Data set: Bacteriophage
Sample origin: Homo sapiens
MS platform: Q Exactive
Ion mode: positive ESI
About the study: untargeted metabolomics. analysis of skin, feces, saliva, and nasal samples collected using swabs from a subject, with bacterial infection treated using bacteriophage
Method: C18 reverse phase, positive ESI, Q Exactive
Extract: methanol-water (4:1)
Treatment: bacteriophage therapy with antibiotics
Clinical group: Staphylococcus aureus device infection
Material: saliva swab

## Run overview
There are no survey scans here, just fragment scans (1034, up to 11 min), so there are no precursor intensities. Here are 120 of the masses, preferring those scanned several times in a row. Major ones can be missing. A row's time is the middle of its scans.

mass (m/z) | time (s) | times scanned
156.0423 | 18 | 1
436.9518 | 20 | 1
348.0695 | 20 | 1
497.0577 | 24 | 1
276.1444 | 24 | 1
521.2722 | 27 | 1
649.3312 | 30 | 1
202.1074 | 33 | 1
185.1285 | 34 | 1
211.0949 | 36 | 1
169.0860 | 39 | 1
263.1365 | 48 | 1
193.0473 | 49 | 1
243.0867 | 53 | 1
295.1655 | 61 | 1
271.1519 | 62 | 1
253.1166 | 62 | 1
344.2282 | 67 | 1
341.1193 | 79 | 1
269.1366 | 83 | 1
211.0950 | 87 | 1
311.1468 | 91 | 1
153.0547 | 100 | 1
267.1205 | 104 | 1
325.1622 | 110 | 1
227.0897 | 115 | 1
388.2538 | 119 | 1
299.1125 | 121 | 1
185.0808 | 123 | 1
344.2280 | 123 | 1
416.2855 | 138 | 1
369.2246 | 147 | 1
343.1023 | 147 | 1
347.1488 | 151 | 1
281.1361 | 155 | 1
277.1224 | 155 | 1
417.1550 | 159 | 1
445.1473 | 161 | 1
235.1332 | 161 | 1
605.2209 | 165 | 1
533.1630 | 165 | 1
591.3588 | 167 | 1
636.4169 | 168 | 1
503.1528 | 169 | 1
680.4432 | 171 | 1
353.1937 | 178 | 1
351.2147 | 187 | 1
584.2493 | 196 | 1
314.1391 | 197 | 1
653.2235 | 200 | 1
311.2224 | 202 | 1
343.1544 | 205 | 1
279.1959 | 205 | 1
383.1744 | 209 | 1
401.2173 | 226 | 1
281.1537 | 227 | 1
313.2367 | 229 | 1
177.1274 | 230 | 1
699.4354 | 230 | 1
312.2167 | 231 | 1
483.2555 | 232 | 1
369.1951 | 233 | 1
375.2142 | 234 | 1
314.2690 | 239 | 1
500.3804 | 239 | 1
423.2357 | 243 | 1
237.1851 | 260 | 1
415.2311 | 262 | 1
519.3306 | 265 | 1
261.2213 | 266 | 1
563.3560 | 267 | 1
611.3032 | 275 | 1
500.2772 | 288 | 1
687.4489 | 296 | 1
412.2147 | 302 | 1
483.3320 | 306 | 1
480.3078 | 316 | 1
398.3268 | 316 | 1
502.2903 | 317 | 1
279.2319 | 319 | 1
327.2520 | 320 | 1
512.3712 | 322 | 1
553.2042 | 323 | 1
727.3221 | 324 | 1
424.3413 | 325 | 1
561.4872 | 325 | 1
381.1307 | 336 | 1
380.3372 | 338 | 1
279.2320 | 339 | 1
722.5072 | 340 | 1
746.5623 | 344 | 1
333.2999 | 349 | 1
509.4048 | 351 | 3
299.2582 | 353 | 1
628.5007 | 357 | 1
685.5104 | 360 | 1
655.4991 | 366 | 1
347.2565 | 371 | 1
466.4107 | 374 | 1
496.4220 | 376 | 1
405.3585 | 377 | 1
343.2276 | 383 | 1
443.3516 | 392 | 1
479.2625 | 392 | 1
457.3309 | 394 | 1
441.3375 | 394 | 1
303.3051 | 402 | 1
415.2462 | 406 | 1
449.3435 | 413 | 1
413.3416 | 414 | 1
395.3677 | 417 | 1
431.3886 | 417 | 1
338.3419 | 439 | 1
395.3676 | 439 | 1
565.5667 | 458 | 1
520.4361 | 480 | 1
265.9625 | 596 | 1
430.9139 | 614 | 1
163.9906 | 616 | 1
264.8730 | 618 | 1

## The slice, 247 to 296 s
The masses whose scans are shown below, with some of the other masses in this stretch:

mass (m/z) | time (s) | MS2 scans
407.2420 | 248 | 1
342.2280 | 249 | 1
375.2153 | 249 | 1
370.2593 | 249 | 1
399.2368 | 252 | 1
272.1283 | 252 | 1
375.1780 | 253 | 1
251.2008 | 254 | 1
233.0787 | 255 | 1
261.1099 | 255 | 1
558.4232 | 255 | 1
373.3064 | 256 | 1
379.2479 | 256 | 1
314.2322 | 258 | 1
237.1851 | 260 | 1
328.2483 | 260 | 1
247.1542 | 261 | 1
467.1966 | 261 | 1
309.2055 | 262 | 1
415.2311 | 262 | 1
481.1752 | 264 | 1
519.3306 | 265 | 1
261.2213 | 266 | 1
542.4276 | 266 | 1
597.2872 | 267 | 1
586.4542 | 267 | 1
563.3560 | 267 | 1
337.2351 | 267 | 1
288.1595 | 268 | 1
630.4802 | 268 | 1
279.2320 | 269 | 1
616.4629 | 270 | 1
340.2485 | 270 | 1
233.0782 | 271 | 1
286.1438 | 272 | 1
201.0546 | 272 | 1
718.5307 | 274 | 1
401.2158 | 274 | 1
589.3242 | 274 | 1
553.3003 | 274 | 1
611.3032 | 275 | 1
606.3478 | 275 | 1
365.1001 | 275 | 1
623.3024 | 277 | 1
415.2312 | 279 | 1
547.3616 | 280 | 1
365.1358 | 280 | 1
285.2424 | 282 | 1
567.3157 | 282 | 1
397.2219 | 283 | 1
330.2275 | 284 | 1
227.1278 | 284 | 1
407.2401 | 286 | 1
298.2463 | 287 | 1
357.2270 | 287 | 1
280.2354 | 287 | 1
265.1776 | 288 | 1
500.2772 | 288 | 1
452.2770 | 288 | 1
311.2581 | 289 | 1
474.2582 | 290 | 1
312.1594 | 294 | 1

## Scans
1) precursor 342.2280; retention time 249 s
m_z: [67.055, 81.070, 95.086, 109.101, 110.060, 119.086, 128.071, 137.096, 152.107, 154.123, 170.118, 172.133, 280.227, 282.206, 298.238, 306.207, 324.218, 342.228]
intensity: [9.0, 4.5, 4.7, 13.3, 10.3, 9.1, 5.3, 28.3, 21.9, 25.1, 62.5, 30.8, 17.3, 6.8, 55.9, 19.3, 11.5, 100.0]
Ion formula C18H32NO5+; adduct and structure open.
Annotated peaks: m/z 342.228 C18H32NO5+ (precursor); m/z 324.218 C18H30NO4+ (loss of H2O); m/z 306.207 C18H28NO3+ (loss of 2 H2O); m/z 298.238 C17H32NO3+ (loss of CO2); m/z 282.206 C16H28NO3+ (loss of C2H4O2); m/z 280.227 C17H30NO2+ (loss of CH2O3); m/z 172.133 C9H18NO2+; m/z 170.118 C9H16NO2+; m/z 154.123 C9H16NO+; m/z 152.107 C9H14NO+; m/z 137.096 C9H13O+; m/z 128.071 C6H10NO2+; m/z 119.086 C9H11+; m/z 110.060 C6H8NO+; m/z 109.101 C8H13+; m/z 95.086 C7H11+; m/z 81.070 C6H9+; m/z 67.055 C5H7+

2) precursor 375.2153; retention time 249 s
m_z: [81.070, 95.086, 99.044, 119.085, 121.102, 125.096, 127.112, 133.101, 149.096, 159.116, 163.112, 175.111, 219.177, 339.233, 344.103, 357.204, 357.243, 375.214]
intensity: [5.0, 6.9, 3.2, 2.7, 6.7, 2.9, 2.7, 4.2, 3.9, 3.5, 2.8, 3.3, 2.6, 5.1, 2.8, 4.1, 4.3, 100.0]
Tentative composition C20H32NaO5+.
Possible structures for C20H32O5 [M+Na]+ (probability): Thromboxane A2, CCCCCC(O)C=CC1OC2CC(O2)C1CC=CCCCC(=O)O, p=0.32; other, p=0.68
Annotated peaks: m/z 375.214 C20H32NaO5+ (precursor); m/z 357.204 C20H30NaO4+ (loss of H2O); m/z 175.111 C12H15O+; m/z 163.112 C11H15O+; m/z 149.096 C10H13O+; m/z 133.101 C10H13+; m/z 127.112 C8H15O+; m/z 125.096 C8H13O+; m/z 121.102 C9H13+; m/z 119.085 C9H11+; m/z 99.044 C5H7O2+; m/z 95.086 C7H11+; m/z 81.070 C6H9+

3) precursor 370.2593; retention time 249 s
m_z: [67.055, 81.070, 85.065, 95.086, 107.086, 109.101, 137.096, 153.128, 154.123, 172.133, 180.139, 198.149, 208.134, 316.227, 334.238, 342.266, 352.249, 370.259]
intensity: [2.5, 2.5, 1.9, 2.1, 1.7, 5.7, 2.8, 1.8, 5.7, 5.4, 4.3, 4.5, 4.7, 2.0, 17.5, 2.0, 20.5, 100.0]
Ion formula C20H36NO5+; adduct and structure open.
Annotated peaks: m/z 370.259 C20H36NO5+ (precursor); m/z 352.249 C20H34NO4+ (loss of H2O); m/z 334.238 C20H32NO3+ (loss of 2 H2O); m/z 316.227 C20H30NO2+ (loss of 3 H2O); m/z 208.134 C12H18NO2+; m/z 198.149 C11H20NO2+; m/z 180.139 C11H18NO+; m/z 172.133 C9H18NO2+; m/z 154.123 C9H16NO+; m/z 153.128 C10H17O+; m/z 137.096 C9H13O+; m/z 109.101 C8H13+; m/z 107.086 C8H11+; m/z 95.086 C7H11+; m/z 85.065 C5H9O+; m/z 81.070 C6H9+; m/z 67.055 C5H7+

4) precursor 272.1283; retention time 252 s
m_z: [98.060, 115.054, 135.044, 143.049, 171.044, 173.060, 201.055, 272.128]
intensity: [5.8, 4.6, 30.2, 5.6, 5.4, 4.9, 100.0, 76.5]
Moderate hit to Piperyline, O=C(C=CC=Cc1ccc2c(c1)OCO2)N1CCCC1; C16H17NO3 as [M+H]+. The formula is firmer than the structure. Compound class: Benzodioxoles.
Annotated peaks: m/z 272.128 C16H18NO3+ (precursor); m/z 201.055 C12H9O3+ (loss of C4H9N); m/z 173.060 C11H9O2+ (loss of C5H9NO); m/z 171.044 C11H7O2+; m/z 143.049 C10H7O+; m/z 135.044 C8H7O2+; m/z 115.054 C9H7+; m/z 98.060 C5H8NO+

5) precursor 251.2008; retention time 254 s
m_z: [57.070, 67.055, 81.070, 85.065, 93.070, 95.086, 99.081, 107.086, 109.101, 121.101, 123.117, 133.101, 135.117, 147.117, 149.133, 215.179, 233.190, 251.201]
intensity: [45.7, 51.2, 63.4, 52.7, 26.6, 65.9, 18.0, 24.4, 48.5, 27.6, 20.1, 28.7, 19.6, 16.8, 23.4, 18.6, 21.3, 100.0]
Ion formula C16H27O2+; adduct and structure open.
Annotated peaks: m/z 251.201 C16H27O2+ (precursor); m/z 233.190 C16H25O+ (loss of H2O); m/z 215.179 C16H23+ (loss of 2 H2O); m/z 149.133 C11H17+; m/z 147.117 C11H15+; m/z 135.117 C10H15+; m/z 133.101 C10H13+; m/z 123.117 C9H15+; m/z 121.101 C9H13+; m/z 109.101 C8H13+; m/z 107.086 C8H11+; m/z 99.081 C6H11O+; m/z 95.086 C7H11+; m/z 93.070 C7H9+; m/z 85.065 C5H9O+; m/z 81.070 C6H9+; m/z 67.055 C5H7+; m/z 57.070 C4H9+

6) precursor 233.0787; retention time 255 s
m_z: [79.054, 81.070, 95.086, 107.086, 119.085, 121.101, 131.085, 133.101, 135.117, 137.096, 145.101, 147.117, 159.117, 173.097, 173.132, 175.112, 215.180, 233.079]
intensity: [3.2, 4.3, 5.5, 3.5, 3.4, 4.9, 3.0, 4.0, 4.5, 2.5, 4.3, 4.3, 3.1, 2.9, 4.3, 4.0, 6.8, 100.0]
Likely formula C11H14O4 ([M+Na]+, ion C11H14NaO4+).
Annotated peaks: m/z 233.079 C11H14NaO4+ (precursor); m/z 137.096 C9H13O+ (loss of C2HNaO3); m/z 131.085 C10H11+; m/z 121.101 C9H13+; m/z 119.085 C9H11+; m/z 107.086 C8H11+; m/z 95.086 C7H11+; m/z 81.070 C6H9+; m/z 79.054 C6H7+

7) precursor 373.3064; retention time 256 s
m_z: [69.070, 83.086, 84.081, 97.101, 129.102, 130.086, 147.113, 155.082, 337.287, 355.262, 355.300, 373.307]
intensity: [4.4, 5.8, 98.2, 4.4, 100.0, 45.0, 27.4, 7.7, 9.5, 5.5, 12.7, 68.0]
Likely formula C20H40N2O4 ([M+H]+, ion C20H41N2O4+). Class: Carboxylic acids and derivatives.
Possible structures for C20H40N2O4 [M+H]+ (probability): 3-hydroxytetradecanoyl lysine, CCCCCCCCCCCC(O)CC(=O)NC(CCCCN)C(=O)O (in silico), p=0.12; other, p=0.88
Annotated peaks: m/z 373.307 C20H41N2O4+ (precursor); m/z 155.082 C7H11N2O2+; m/z 147.113 C6H15N2O2+; m/z 130.086 C6H12NO2+; m/z 129.102 C6H13N2O+; m/z 97.101 C7H13+; m/z 84.081 C5H10N+; m/z 83.086 C6H11+; m/z 69.070 C5H9+

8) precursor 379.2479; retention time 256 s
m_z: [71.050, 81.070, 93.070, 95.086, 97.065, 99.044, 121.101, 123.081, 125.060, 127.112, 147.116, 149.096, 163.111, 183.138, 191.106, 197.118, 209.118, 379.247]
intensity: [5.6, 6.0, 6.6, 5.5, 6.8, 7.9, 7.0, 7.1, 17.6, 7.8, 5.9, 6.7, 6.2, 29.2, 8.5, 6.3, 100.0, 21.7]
Ion formula C22H35O5+; adduct and structure open.
Annotated peaks: m/z 379.247 C22H35O5+ (precursor); m/z 209.118 C12H17O3+; m/z 197.118 C11H17O3+; m/z 191.106 C12H15O2+; m/z 183.138 C11H19O2+; m/z 163.111 C11H15O+; m/z 149.096 C10H13O+; m/z 147.116 C11H15+; m/z 127.112 C8H15O+; m/z 125.060 C7H9O2+; m/z 123.081 C8H11O+; m/z 121.101 C9H13+; m/z 99.044 C5H7O2+; m/z 97.065 C6H9O+; m/z 95.086 C7H11+; m/z 93.070 C7H9+; m/z 81.070 C6H9+; m/z 71.050 C4H7O+

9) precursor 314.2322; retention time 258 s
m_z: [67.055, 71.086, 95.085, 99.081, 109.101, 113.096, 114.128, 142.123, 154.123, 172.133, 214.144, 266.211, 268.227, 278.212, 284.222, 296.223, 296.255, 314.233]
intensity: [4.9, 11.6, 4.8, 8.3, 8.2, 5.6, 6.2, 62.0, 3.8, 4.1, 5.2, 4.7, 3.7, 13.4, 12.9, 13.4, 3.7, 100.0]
Ion formula C17H32NO4+; adduct and structure open.
Annotated peaks: m/z 314.233 C17H32NO4+ (precursor); m/z 296.223 C17H30NO3+ (loss of H2O); m/z 284.222 C16H30NO3+ (loss of CH2O); m/z 278.212 C17H28NO2+ (loss of 2 H2O); m/z 268.227 C16H30NO2+ (loss of CH2O2); m/z 266.211 C16H28NO2+ (loss of CH4O2); m/z 214.144 C11H20NO3+; m/z 172.133 C9H18NO2+; m/z 154.123 C9H16NO+; m/z 142.123 C8H16NO+; m/z 114.128 C7H16N+; m/z 113.096 C7H13O+; m/z 109.101 C8H13+; m/z 99.081 C6H11O+; m/z 95.085 C7H11+; m/z 71.086 C5H11+; m/z 67.055 C5H7+

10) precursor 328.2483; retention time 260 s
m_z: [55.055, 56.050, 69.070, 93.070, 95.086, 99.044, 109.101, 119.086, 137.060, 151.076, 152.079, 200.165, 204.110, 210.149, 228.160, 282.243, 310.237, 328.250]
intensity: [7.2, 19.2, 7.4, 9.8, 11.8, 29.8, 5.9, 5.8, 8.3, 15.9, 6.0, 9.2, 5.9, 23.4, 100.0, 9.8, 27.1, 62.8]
Ion formula C18H34NO4+; adduct and structure open.
Possible structures for C18H33NO4 [M+H]+ (probability): 10-nitrooleic acid, CCCCCCCCC(=CCCCCCCCC(=O)O)[N+](=O)[O-], p=0.20; other, p=0.80
Annotated peaks: m/z 328.250 C18H34NO4+ (precursor); m/z 310.237 C18H32NO3+ (loss of H2O); m/z 282.243 C17H32NO2+ (loss of CH2O2); m/z 228.160 C12H22NO3+; m/z 210.149 C12H20NO2+; m/z 200.165 C11H22NO2+; m/z 151.076 C9H11O2+; m/z 137.060 C8H9O2+; m/z 119.086 C9H11+; m/z 109.101 C8H13+; m/z 99.044 C5H7O2+; m/z 95.086 C7H11+; m/z 93.070 C7H9+; m/z 69.070 C5H9+; m/z 56.050 C3H6N+; m/z 55.055 C4H7+

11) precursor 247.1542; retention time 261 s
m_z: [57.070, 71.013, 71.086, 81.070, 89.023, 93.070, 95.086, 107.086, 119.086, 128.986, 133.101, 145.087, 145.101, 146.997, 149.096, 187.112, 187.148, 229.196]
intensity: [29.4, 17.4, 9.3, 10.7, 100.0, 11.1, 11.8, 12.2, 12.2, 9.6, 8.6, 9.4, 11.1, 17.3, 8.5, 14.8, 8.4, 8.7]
Likely formula C12H22O5 ([M+H]+, ion C12H23O5+).
Possible structures for C12H22O5 [M+H]+ (probability): dibutyl (s)-malate, CCCCOC(=O)CC(O)C(=O)OCCCC, p=0.23; other, p=0.77
Annotated peaks: m/z 149.096 C10H13O+; m/z 145.101 C11H13+; m/z 145.087 C7H13O3+; m/z 133.101 C10H13+; m/z 119.086 C9H11+; m/z 107.086 C8H11+; m/z 95.086 C7H11+; m/z 93.070 C7H9+; m/z 89.023 C3H5O3+; m/z 81.070 C6H9+; m/z 71.086 C5H11+; m/z 71.013 C3H3O2+; m/z 57.070 C4H9+

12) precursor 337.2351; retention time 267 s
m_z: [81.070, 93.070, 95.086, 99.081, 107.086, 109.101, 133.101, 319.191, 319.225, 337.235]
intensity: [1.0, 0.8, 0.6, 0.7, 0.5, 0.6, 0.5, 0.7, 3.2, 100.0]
Tentative composition C18H34NaO4+.
Annotated peaks: m/z 337.235 C18H34NaO4+ (precursor); m/z 319.225 C18H32NaO3+ (loss of H2O); m/z 133.101 C10H13+; m/z 109.101 C8H13+; m/z 107.086 C8H11+; m/z 99.081 C6H11O+; m/z 95.086 C7H11+; m/z 93.070 C7H9+; m/z 81.070 C6H9+

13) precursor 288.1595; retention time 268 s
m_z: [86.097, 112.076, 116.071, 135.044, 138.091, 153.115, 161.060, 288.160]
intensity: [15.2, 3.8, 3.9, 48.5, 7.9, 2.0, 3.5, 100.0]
Putatively Piperanine (C17H21NO3, [M+H]+): O=C(C=CCCc1ccc2c(c1)OCO2)N1CCCCC1. Belongs to Organoheterocyclic compounds > Benzodioxoles.
Annotated peaks: m/z 288.160 C17H22NO3+ (precursor); m/z 161.060 C10H9O2+; m/z 138.091 C8H12NO+ (*C=CC(=O)N1CCCCC1); m/z 135.044 C8H7O2+ methylenedioxybenzyl or methoxybenzoyl; m/z 112.076 C6H10NO+ (*C(=O)N1CCCCC1); m/z 86.097 C5H12N+ (*N1CCCCC1)

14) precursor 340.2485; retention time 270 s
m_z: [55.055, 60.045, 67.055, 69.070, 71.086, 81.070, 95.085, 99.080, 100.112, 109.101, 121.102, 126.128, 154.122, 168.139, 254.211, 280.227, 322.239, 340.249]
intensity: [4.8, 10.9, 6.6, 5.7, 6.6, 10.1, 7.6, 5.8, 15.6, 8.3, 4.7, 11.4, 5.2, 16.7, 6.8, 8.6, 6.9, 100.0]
Ion formula C19H34NO4+; adduct and structure open.
Annotated peaks: m/z 340.249 C19H34NO4+ (precursor); m/z 322.239 C19H32NO3+ (loss of H2O); m/z 280.227 C17H30NO2+ (loss of C2H4O2); m/z 254.211 C15H28NO2+ (loss of C4H6O2); m/z 168.139 C10H18NO+; m/z 154.122 C9H16NO+; m/z 126.128 C8H16N+; m/z 121.102 C9H13+; m/z 109.101 C8H13+; m/z 100.112 C6H14N+; m/z 99.080 C6H11O+; m/z 95.085 C7H11+; m/z 81.070 C6H9+; m/z 71.086 C5H11+; m/z 69.070 C5H9+; m/z 67.055 C5H7+; m/z 60.045 C2H6NO+; m/z 55.055 C4H7+

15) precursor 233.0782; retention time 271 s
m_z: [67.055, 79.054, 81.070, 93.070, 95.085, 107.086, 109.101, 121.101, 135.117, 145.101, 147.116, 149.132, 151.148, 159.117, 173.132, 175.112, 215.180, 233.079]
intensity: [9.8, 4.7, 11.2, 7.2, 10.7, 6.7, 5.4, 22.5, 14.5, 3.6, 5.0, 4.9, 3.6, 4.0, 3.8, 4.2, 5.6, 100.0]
Likely formula C11H14O4 ([M+Na]+, ion C11H14NaO4+).
Annotated peaks: m/z 233.079 C11H14NaO4+ (precursor); m/z 121.101 C9H13+; m/z 109.101 C8H13+; m/z 107.086 C8H11+; m/z 95.085 C7H11+; m/z 93.070 C7H9+; m/z 81.070 C6H9+; m/z 79.054 C6H7+; m/z 67.055 C5H7+

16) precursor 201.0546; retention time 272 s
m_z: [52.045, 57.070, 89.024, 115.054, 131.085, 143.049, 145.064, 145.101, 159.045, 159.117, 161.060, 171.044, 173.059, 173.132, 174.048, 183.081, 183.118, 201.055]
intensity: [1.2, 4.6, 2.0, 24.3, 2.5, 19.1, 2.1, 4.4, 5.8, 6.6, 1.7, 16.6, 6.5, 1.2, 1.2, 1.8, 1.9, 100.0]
Ion formula C12H9O3+; adduct and structure open. Class: Benzodioxoles.
Annotated peaks: m/z 201.055 C12H9O3+ (precursor); m/z 173.059 C11H9O2+ (loss of CO); m/z 171.044 C11H7O2+ (loss of CH2O); m/z 159.045 C10H7O2+ (loss of C2H2O); m/z 145.064 C10H9O+ (loss of C2O2); m/z 143.049 C10H7O+ (loss of C2H2O2); m/z 115.054 C9H7+ (loss of C3H2O3)

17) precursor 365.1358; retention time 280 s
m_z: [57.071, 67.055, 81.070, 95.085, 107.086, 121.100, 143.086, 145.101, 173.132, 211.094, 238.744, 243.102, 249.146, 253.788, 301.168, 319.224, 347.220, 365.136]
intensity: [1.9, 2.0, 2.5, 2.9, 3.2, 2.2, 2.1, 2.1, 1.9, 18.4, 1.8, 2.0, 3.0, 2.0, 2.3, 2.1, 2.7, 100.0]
Tentative composition C20H22NaO5+. A better scan would help confirm this.
Annotated peaks: m/z 365.136 C20H22NaO5+ (precursor); m/z 243.102 C15H15O3+; m/z 211.094 C9H16NaO4+; m/z 145.101 C11H13+; m/z 143.086 C11H11+; m/z 121.100 C9H13+; m/z 107.086 C8H11+; m/z 95.085 C7H11+; m/z 81.070 C6H9+; m/z 67.055 C5H7+; m/z 57.071 C4H9+

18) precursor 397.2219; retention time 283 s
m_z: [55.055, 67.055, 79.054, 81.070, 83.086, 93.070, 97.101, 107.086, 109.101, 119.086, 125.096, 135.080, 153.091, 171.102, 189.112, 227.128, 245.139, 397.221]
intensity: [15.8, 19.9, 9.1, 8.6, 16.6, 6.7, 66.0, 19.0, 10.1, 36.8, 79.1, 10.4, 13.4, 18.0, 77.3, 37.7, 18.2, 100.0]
Tentative composition C21H33O7+. This ion alone may not settle the call.
Annotated peaks: m/z 397.221 C21H33O7+ (precursor); m/z 245.139 C12H21O5+; m/z 227.128 C12H19O4+; m/z 189.112 C9H17O4+; m/z 171.102 C9H15O3+; m/z 153.091 C9H13O2+; m/z 135.080 C9H11O+; m/z 125.096 C8H13O+; m/z 119.086 C9H11+; m/z 109.101 C8H13+; m/z 107.086 C8H11+; m/z 97.101 C7H13+; m/z 93.070 C7H9+; m/z 83.086 C6H11+; m/z 81.070 C6H9+; m/z 79.054 C6H7+; m/z 67.055 C5H7+; m/z 55.055 C4H7+

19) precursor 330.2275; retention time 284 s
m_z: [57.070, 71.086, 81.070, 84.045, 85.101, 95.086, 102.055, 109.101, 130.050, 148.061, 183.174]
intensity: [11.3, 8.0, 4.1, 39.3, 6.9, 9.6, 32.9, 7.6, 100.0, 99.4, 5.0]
C17H31NO5, seen as [M+H]+. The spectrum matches glutamate dodecanoic acid, CCCCCCCCCCCC(=O)NC(CCC(=O)O)C(=O)O (MSI level 2). Branching and double-bond position are not determined by this spectrum.
Annotated peaks: m/z 183.174 C12H23O+; m/z 148.061 C5H10NO4+; m/z 130.050 C5H8NO3+; m/z 109.101 C8H13+; m/z 102.055 C4H8NO2+; m/z 95.086 C7H11+; m/z 85.101 C6H13+; m/z 84.045 C4H6NO+; m/z 81.070 C6H9+; m/z 71.086 C5H11+; m/z 57.070 C4H9+

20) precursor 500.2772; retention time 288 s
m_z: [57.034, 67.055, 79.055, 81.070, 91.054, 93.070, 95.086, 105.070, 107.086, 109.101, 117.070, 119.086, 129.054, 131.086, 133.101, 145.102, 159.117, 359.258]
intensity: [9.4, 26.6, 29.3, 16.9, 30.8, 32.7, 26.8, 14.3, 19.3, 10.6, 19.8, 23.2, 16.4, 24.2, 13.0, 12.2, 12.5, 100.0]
[M+H]+ of LPE 20:5, C25H42NO7P (rule-based lipid annotation).
Annotated peaks: m/z 359.258 C23H35O3+; m/z 159.117 C12H15+; m/z 145.102 C11H13+; m/z 133.101 C10H13+; m/z 131.086 C10H11+; m/z 129.054 C6H9O3+; m/z 119.086 C9H11+; m/z 117.070 C9H9+; m/z 109.101 C8H13+; m/z 107.086 C8H11+; m/z 105.070 C8H9+; m/z 95.086 C7H11+; m/z 93.070 C7H9+; m/z 91.054 C7H7+; m/z 81.070 C6H9+; m/z 79.055 C6H7+; m/z 67.055 C5H7+; m/z 57.034 C3H5O+

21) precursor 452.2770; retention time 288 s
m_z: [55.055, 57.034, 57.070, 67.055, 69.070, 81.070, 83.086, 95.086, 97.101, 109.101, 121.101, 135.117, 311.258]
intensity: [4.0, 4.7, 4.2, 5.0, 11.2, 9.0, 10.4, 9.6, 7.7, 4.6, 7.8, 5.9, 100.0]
Lipid: LPE 16:1 (C21H42NO7P, [M+H]+).
Annotated peaks: m/z 311.258 C19H35O3+; m/z 135.117 C10H15+; m/z 121.101 C9H13+; m/z 109.101 C8H13+; m/z 97.101 C7H13+; m/z 95.086 C7H11+; m/z 83.086 C6H11+; m/z 81.070 C6H9+; m/z 69.070 C5H9+; m/z 67.055 C5H7+; m/z 57.070 C4H9+; m/z 57.034 C3H5O+; m/z 55.055 C4H7+

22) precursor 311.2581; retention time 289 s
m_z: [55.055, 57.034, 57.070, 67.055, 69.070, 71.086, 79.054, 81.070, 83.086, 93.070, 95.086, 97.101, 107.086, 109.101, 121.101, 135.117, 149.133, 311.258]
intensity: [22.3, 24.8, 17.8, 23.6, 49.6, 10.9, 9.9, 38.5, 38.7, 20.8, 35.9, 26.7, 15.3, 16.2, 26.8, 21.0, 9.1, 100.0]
Ion formula C19H35O3+; adduct and structure open. Class: Glycerolipids. Possibly formed in the source.
Annotated peaks: m/z 311.258 C19H35O3+ (precursor); m/z 149.133 C11H17+; m/z 135.117 C10H15+; m/z 121.101 C9H13+; m/z 109.101 C8H13+; m/z 107.086 C8H11+; m/z 97.101 C7H13+; m/z 95.086 C7H11+; m/z 93.070 C7H9+; m/z 83.086 C6H11+; m/z 81.070 C6H9+; m/z 79.054 C6H7+; m/z 71.086 C5H11+; m/z 69.070 C5H9+; m/z 67.055 C5H7+; m/z 57.070 C4H9+; m/z 57.034 C3H5O+; m/z 55.055 C4H7+

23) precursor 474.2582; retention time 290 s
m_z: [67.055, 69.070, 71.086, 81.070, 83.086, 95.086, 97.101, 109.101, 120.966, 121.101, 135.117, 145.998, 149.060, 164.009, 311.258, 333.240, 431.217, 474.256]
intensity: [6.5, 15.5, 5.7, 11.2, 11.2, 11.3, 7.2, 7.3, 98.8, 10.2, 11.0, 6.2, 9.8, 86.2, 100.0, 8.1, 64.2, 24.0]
Appears at about the same time as scan 21, and the two masses fit one molecule, C21H42NO7P, as [M+H]+ there and [M+Na]+ here. That would make the ion C21H42NNaO7P+.
Annotated peaks: m/z 474.256 C21H42NNaO7P+ (precursor); m/z 431.217 C19H37NaO7P+ (loss of C2H5N); m/z 333.240 C19H34NaO3+; m/z 311.258 C19H35O3+; m/z 164.009 C2H8NNaO4P+; m/z 149.060 C9H9O2+; m/z 145.998 C2H6NNaO3P+; m/z 135.117 C10H15+; m/z 121.101 C9H13+; m/z 109.101 C8H13+; m/z 97.101 C7H13+; m/z 95.086 C7H11+; m/z 83.086 C6H11+; m/z 81.070 C6H9+; m/z 71.086 C5H11+; m/z 69.070 C5H9+; m/z 67.055 C5H7+

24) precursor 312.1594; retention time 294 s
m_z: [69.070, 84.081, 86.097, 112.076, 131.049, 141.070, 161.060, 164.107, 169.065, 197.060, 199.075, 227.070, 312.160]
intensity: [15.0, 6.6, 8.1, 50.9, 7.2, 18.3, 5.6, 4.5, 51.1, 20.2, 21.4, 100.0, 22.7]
Likely Piperettine, O=C(C=CC=CC=Cc1ccc2c(c1)OCO2)N1CCCCC1 (C19H21NO3, [M+H]+). Class: Benzodioxoles.
Possible structures for C19H21NO3 [M+H]+ (probability): Piperettine, O=C(C=CC=CC=Cc1ccc2c(c1)OCO2)N1CCCCC1, p=0.72; other, p=0.28
Annotated peaks: m/z 312.160 C19H22NO3+ (precursor); m/z 227.070 C14H11O3+ (*C(=O)C=CC=CC=Cc1ccc2c(c1)OCO2); m/z 199.075 C13H11O2+ (*C=CC=CC=Cc1ccc2c(c1)OCO2); m/z 197.060 C13H9O2+; m/z 169.065 C12H9O+; m/z 164.107 C10H14NO+ (*C=CC=CC(=O)N1CCCCC1); m/z 161.060 C10H9O2+; m/z 141.070 C11H9+; m/z 131.049 C9H7O+; m/z 112.076 C6H10NO+ (*C(=O)N1CCCCC1); m/z 86.097 C5H12N+ (*N1CCCCC1); m/z 84.081 C5H10N+ tetrahydropyridinium (piperidine type); m/z 69.070 C5H9+

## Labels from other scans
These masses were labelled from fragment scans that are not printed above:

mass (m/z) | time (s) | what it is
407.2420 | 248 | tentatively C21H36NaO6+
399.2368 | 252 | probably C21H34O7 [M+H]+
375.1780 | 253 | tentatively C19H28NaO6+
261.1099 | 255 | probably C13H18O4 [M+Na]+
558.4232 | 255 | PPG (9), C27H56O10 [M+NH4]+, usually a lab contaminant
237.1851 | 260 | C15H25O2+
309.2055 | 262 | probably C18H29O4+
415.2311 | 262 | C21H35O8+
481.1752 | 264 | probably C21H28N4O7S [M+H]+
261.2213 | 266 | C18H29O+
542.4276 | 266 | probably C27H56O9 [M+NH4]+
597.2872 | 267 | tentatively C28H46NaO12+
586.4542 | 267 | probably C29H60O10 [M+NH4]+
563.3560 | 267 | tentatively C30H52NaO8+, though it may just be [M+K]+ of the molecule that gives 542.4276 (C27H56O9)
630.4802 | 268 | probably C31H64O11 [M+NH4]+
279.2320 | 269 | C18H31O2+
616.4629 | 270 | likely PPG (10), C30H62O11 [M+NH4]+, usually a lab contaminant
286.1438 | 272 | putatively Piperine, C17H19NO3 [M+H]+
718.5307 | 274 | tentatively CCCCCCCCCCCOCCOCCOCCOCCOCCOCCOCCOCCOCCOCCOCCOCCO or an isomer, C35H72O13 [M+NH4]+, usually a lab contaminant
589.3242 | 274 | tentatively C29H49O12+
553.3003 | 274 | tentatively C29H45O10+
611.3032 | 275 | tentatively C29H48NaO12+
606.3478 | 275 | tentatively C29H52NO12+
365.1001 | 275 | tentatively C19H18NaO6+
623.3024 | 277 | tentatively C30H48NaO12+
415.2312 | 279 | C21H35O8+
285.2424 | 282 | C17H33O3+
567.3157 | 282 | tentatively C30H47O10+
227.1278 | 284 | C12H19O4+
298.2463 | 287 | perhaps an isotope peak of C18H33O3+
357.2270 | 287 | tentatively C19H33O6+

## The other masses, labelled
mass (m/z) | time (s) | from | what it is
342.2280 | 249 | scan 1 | C18H32NO5+
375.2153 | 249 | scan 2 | tentatively C20H32NaO5+
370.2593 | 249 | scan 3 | C20H36NO5+
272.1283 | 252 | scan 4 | tentatively Piperyline or an isomer, C16H17NO3 [M+H]+
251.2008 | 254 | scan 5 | C16H27O2+
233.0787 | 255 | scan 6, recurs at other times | probably C11H14O4 [M+Na]+ (perhaps background, or a peak's tail)
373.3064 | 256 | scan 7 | probably C20H40N2O4 [M+H]+
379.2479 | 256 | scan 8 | C22H35O5+
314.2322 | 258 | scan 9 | C17H32NO4+
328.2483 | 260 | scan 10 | C18H34NO4+
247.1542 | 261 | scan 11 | probably C12H22O5 [M+H]+
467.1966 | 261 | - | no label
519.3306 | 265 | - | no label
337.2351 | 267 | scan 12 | tentatively C18H34NaO4+
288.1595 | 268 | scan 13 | putatively Piperanine, C17H21NO3 [M+H]+
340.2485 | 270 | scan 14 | C19H34NO4+
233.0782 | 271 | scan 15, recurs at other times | probably C11H14O4 [M+Na]+ (perhaps background, or a peak's tail)
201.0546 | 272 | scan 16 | C12H9O3+
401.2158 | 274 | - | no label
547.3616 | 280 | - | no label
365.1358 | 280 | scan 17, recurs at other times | tentatively C20H22NaO5+ (perhaps background, or a peak's tail)
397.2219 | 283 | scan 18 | tentatively C21H33O7+
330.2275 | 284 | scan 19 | putatively glutamate dodecanoic acid or an isomer, C17H31NO5 [M+H]+
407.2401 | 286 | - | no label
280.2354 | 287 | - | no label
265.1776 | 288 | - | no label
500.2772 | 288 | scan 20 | LPE 20:5, C25H42NO7P [M+H]+
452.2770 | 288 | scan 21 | LPE 16:1, C21H42NO7P [M+H]+
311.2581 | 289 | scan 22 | C19H35O3+
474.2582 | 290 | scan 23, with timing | probably [M+Na]+ of the molecule that gives 452.2770 (LPE 16:1)
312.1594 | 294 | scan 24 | likely Piperettine, C19H21NO3 [M+H]+

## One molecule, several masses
- At 288 s, 2 masses probably come from one molecule, LPE 16:1 (C21H42NO7P): 452.2770 [M+H]+ and 474.2582 [M+Na]+.